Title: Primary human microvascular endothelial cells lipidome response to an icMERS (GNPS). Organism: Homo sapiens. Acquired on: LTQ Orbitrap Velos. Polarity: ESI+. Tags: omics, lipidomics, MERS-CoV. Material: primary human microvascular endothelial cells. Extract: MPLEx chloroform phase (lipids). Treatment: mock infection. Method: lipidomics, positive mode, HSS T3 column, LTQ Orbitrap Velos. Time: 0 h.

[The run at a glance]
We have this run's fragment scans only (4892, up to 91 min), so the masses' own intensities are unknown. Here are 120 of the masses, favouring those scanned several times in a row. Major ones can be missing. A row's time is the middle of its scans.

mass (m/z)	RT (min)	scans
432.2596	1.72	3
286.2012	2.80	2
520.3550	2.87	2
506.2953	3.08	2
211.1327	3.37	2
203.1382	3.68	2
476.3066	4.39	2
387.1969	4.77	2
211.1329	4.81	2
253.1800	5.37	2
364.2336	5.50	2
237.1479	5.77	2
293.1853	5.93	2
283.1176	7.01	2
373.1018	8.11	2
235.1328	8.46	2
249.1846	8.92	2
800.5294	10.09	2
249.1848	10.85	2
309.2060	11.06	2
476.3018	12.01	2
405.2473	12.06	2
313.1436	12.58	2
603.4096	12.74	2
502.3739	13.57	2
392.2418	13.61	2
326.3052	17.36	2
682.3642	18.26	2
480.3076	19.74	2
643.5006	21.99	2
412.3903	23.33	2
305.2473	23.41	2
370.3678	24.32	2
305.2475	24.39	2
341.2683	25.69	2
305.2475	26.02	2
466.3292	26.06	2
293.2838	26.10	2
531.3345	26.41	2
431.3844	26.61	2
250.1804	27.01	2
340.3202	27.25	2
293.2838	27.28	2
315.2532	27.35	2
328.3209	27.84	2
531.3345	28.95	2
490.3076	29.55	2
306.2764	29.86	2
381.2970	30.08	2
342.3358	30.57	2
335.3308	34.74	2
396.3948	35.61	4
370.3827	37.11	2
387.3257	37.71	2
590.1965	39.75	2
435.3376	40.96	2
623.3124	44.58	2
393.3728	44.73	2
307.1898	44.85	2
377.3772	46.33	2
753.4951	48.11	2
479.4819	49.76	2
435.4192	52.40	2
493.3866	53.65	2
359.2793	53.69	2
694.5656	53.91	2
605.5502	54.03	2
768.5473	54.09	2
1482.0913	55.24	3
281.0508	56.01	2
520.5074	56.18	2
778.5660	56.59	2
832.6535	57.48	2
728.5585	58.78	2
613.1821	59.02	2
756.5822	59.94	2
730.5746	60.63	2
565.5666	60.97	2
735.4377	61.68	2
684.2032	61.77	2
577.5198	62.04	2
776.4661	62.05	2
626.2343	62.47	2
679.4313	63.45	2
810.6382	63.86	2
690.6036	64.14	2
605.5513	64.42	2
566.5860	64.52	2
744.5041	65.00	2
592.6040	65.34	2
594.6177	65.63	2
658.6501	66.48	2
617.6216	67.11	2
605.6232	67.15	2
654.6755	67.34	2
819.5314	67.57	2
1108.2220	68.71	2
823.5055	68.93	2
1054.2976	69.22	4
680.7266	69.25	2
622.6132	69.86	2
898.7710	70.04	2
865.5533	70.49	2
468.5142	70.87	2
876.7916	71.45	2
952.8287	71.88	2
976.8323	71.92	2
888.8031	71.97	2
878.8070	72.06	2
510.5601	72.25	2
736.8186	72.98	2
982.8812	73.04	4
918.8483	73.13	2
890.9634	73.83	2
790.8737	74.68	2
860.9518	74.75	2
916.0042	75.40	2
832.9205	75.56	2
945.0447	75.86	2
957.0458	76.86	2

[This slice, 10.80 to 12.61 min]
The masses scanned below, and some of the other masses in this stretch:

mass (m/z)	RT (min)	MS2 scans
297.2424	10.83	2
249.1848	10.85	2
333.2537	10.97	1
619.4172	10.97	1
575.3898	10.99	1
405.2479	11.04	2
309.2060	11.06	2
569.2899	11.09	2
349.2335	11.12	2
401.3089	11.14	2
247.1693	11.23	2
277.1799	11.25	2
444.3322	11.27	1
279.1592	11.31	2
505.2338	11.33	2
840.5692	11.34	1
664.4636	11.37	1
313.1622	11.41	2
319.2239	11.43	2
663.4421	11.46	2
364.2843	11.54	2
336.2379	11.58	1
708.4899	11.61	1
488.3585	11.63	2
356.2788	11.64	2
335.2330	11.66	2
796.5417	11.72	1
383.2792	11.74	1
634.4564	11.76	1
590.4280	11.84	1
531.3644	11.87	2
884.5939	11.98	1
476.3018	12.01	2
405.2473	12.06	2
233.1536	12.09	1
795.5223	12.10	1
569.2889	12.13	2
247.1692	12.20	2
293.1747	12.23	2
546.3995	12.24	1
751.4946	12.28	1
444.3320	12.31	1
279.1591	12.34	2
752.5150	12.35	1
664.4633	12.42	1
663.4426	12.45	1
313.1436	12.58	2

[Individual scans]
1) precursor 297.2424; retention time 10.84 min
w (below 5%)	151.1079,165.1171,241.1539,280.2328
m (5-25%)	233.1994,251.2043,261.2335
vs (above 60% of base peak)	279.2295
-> Likely formula C18H32O3 ([M+H]+, ion C18H33O3+).

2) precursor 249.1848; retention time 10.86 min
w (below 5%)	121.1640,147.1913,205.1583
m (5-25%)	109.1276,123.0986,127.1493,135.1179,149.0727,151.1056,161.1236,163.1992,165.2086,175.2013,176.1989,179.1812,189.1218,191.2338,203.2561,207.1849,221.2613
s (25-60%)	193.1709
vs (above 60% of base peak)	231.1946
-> Composition C16H25O2+; not identified further. This scan alone may not settle the call. Some main peaks are unassigned, so the spectrum may be mixed.

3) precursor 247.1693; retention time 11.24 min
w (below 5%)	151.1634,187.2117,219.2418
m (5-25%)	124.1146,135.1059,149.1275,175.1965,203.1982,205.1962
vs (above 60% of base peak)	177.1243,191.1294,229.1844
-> Composition C16H23O2+; not identified further. This scan alone may not settle the call. Some main peaks are unassigned, so the spectrum may be mixed.

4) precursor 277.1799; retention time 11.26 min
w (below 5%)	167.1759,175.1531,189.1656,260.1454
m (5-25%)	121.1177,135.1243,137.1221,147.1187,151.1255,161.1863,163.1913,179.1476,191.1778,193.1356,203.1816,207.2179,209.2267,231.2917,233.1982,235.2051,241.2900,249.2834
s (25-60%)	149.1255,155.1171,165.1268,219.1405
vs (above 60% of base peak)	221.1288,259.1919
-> Composition C17H25O3+; not identified further. This scan alone may not settle the call. Some main peaks are unassigned, so the spectrum may be mixed.

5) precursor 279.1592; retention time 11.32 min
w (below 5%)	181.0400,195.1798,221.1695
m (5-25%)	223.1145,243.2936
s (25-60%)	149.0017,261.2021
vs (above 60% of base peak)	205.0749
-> Composition C16H23O4+; not identified further. This scan alone may not settle the call. Some main peaks are unassigned, so the spectrum may be mixed.

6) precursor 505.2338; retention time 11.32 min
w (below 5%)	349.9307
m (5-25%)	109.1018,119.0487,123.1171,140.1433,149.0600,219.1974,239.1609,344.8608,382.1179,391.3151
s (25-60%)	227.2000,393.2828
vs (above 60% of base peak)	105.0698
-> Fragments with one fitting formula: 140.1433 C9H18N+, 123.1171 C9H15+, 109.1018 C8H13+, 105.0698 C8H9+.

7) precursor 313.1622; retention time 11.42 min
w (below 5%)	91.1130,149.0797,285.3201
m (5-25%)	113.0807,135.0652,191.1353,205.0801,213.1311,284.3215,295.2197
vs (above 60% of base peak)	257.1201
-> Tentative composition C14H26NaO6+. This scan alone may not settle the call. Some main peaks are unassigned, so the spectrum may be mixed.

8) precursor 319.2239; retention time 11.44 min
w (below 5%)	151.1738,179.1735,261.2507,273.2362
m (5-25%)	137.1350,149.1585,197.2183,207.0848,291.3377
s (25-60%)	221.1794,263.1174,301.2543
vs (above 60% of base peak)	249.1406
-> Tentative composition C18H32NaO3+. This scan alone may not settle the call. Some main peaks are unassigned, so the spectrum may be mixed.

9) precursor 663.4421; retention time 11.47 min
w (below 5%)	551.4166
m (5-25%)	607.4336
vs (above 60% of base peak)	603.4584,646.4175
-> Losses from the precursor: NH3 to 646.4175.

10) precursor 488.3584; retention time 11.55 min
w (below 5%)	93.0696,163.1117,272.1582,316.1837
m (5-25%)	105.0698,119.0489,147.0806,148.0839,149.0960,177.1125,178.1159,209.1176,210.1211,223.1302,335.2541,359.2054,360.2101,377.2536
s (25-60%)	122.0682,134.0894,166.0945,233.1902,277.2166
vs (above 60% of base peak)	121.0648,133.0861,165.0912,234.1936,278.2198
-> Fragment formulas: 233.1902 C16H25O+, 165.0912 C10H13O2+, 121.0648 C8H9O+. [M+NH4]+ of C26H46O7; best candidate, uncertain: CC(C)(C)CC(C)(C)c1ccc(OCCOCCOCCOCCOCCOCCO)cc1. Class: Benzene and substituted derivatives.
Structure candidates for C26H46O7 [M+NH4]+, most likely first: CC(C)(C)CC(C)(C)c1ccc(OCCOCCOCCOCCOCCOCCO)cc1: 0.63; none of these: 0.37

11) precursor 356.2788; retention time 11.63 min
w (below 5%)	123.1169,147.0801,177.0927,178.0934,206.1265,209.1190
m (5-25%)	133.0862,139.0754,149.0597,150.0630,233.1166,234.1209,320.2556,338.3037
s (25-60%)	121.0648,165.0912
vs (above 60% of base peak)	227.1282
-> Peaks explained: 227.1282 C12H19O4+, 165.0912 C10H13O2+, 121.0648 C8H9O+. Likely formula C20H34O4 ([M+NH4]+, ion C20H38NO4+).
Structure candidates for C20H34O4 [M+NH4]+, most likely first: CC(C)(C)CC(C)(C)c1ccc(OCCOCCOCCO)cc1: 0.28; 2-[2-(2-octoxyethoxy)ethoxy]ethoxybenzene, CCCCCCCCOCCOCCOCCOc1ccccc1: 0.05; none of these: 0.67

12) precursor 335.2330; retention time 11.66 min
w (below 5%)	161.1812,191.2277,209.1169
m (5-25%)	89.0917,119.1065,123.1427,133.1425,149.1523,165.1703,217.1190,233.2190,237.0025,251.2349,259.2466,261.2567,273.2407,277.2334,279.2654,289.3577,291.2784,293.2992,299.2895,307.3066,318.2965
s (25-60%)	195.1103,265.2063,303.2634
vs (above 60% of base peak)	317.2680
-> Fragment formulas: 209.1169 C12H17O3+, 119.1065 C6H15O2+. Tentative composition C19H31N2O3+. Some main peaks are unassigned, so the spectrum may be mixed.

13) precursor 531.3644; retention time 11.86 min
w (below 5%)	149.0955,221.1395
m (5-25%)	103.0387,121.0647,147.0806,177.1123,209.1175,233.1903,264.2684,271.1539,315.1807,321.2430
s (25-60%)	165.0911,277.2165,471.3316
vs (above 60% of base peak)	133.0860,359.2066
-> Tentative composition C27H51N2O8+.
Structure candidates for C27H47NO8 [M+NH4]+, most likely first: CC(C)(C)CC(C)(C)c1ccc(OCCOCCOCCOCCOCCOCCOC(N)=O)cc1 (in silico): 0.20; none of these: 0.80

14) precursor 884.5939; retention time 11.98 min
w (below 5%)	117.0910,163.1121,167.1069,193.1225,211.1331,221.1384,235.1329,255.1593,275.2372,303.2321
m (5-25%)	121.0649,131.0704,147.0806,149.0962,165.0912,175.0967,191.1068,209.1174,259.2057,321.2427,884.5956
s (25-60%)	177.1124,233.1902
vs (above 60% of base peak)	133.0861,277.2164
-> Assigned ions: 277.2164 C18H29O2+, 233.1902 C16H25O+, 177.1124 C8H17O4+, 133.0861 C6H13O3+. Likely formula C44H82O16 ([M+NH4]+, ion C44H86NO16+).
Structure candidates for C44H82O16 [M+NH4]+, most likely first: CC(C)(C)CC(C)(C)c1ccc(OCCOCCOCCOCCOCCOCCOCCOCCOCCOCCOCCOCCOCCOCCOCCO)cc1: 0.36; CCCCCCCCc1ccc(OCCOCCOCCOCCOCCOCCOCCOCCOCCOCCOCCOCCOCCOCCOCCO)cc1: 0.12; none of these: 0.52

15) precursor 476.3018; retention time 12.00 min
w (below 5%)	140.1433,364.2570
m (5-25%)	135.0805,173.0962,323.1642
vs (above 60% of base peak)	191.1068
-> Likely CCCCOCCOCC(O)COc1ccc(C(C)(C)c2ccc(OCC3CO3)cc2)cc1 (C27H38O6, [M+NH4]+).
Structure candidates for C27H38O6 [M+NH4]+, most likely first: CCCCOCCOCC(O)COc1ccc(C(C)(C)c2ccc(OCC3CO3)cc2)cc1: 0.76; none of these: 0.24

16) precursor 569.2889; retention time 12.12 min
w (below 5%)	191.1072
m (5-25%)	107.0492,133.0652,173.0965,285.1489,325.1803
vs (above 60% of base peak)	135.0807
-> Fragments: 325.1803 C21H25O3+, 285.1489 C18H21O3+, 173.0965 C12H13O+, 135.0807 C9H11O+. [M+H]+ of C36H40O6; a weak lead is CC(C)(c1ccc(O)cc1)c1ccc(OCC(O)COc2ccc(C(C)(C)c3ccc(OCC4CO4)cc3)cc2)cc1 or something close to it. Class: Benzene and substituted derivatives.

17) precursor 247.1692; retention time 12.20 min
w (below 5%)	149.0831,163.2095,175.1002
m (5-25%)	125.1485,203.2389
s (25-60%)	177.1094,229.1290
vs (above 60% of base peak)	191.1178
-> Composition C16H23O2+; not identified further. This scan alone may not settle the call. Some main peaks are unassigned, so the spectrum may be mixed.

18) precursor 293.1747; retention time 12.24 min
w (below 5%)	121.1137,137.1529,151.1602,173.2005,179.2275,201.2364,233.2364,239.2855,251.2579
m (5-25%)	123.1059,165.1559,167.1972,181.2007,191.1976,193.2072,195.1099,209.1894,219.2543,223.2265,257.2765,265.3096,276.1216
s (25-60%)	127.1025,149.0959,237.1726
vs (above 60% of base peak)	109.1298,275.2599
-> Assigned ions: 209.1894 C14H25O+, 149.0959 C10H13O+. Tentative composition C17H25O4+. Some main peaks are unassigned, so the spectrum may be mixed.

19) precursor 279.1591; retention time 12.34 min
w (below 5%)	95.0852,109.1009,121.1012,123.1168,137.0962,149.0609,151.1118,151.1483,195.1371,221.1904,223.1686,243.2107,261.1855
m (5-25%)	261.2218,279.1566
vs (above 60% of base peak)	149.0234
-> Assigned product ions: 149.0234 C8H5O3+, 123.1168 C9H15+, 95.0852 C7H11+. Likely formula C16H22O4 ([M+H]+, ion C16H23O4+).

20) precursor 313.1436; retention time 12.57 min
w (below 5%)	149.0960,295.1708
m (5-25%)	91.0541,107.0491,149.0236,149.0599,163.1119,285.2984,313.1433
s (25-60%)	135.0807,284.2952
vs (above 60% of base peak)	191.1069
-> Peaks explained: 191.1069 C12H15O2+, 163.1119 C11H15O+, 149.0599 C9H9O2+, 135.0807 C9H11O+. Likely formula C19H20O4 ([M+H]+, ion C19H21O4+).

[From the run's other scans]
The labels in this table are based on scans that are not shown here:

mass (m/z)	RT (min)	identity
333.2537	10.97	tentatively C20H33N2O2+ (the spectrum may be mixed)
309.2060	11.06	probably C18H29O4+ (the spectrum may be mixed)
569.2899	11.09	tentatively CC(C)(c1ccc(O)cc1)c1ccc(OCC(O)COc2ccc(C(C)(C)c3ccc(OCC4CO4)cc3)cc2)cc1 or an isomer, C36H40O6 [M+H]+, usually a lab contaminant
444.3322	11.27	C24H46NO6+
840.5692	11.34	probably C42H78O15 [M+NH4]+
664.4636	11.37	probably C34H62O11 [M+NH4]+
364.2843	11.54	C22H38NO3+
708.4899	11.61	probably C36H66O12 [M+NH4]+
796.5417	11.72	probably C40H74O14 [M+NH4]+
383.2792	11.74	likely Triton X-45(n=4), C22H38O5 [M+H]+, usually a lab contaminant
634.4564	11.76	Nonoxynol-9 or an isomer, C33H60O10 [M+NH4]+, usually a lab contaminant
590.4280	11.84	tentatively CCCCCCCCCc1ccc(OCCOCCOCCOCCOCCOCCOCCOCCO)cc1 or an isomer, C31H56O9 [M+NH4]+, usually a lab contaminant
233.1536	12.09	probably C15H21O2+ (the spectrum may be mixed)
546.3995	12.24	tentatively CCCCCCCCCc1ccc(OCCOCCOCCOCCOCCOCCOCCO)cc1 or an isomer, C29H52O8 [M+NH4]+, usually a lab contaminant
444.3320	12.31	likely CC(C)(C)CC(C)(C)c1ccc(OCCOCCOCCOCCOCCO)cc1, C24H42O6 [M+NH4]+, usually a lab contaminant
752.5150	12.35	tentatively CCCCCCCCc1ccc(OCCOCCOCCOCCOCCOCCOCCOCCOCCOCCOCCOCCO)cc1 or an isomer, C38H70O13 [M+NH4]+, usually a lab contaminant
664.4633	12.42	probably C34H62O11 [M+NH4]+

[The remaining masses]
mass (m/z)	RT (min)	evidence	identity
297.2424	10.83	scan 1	probably C18H32O3 [M+H]+
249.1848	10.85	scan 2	probably C16H25O2+ (the spectrum may be mixed)
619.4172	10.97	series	likely an ethoxylated polymer, in a series with steps of C2H4O
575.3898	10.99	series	likely an ethoxylated polymer, in a series with steps of C2H4O
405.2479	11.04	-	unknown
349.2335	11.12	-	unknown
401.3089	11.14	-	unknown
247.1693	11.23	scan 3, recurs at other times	probably C16H23O2+ (the spectrum may be mixed) (perhaps background, or a peak's tail)
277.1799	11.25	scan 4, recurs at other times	probably C17H25O3+ (the spectrum may be mixed) (perhaps background, or a peak's tail)
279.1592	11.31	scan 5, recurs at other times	probably C16H23O4+ (the spectrum may be mixed) (perhaps background, or a peak's tail)
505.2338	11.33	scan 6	unknown
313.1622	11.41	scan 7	tentatively C14H26NaO6+ (the spectrum may be mixed)
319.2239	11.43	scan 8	tentatively C18H32NaO3+ (the spectrum may be mixed)
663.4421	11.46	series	likely an ethoxylated polymer, in a series with steps of C2H4O
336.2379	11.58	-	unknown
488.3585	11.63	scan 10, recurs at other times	tentatively CC(C)(C)CC(C)(C)c1ccc(OCCOCCOCCOCCOCCOCCO)cc1, C26H46O7 [M+NH4]+, usually a lab contaminant (perhaps background, or a peak's tail)
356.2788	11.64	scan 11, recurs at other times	probably C20H34O4 [M+NH4]+ (perhaps background, or a peak's tail)
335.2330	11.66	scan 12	tentatively C19H31N2O3+ (the spectrum may be mixed)
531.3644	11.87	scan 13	tentatively C27H51N2O8+
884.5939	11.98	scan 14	probably C44H82O16 [M+NH4]+
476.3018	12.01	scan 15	likely CCCCOCCOCC(O)COc1ccc(C(C)(C)c2ccc(OCC3CO3)cc2)cc1, C27H38O6 [M+NH4]+, usually a lab contaminant
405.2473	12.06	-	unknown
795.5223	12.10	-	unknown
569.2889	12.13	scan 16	tentatively CC(C)(c1ccc(O)cc1)c1ccc(OCC(O)COc2ccc(C(C)(C)c3ccc(OCC4CO4)cc3)cc2)cc1 or an isomer, C36H40O6 [M+H]+, usually a lab contaminant
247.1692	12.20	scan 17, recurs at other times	probably C16H23O2+ (the spectrum may be mixed) (perhaps background, or a peak's tail)
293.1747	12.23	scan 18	tentatively C17H25O4+ (the spectrum may be mixed)
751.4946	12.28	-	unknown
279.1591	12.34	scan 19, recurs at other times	probably C16H22O4 [M+H]+ (perhaps background, or a peak's tail)
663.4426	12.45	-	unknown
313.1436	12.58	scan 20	probably C19H20O4 [M+H]+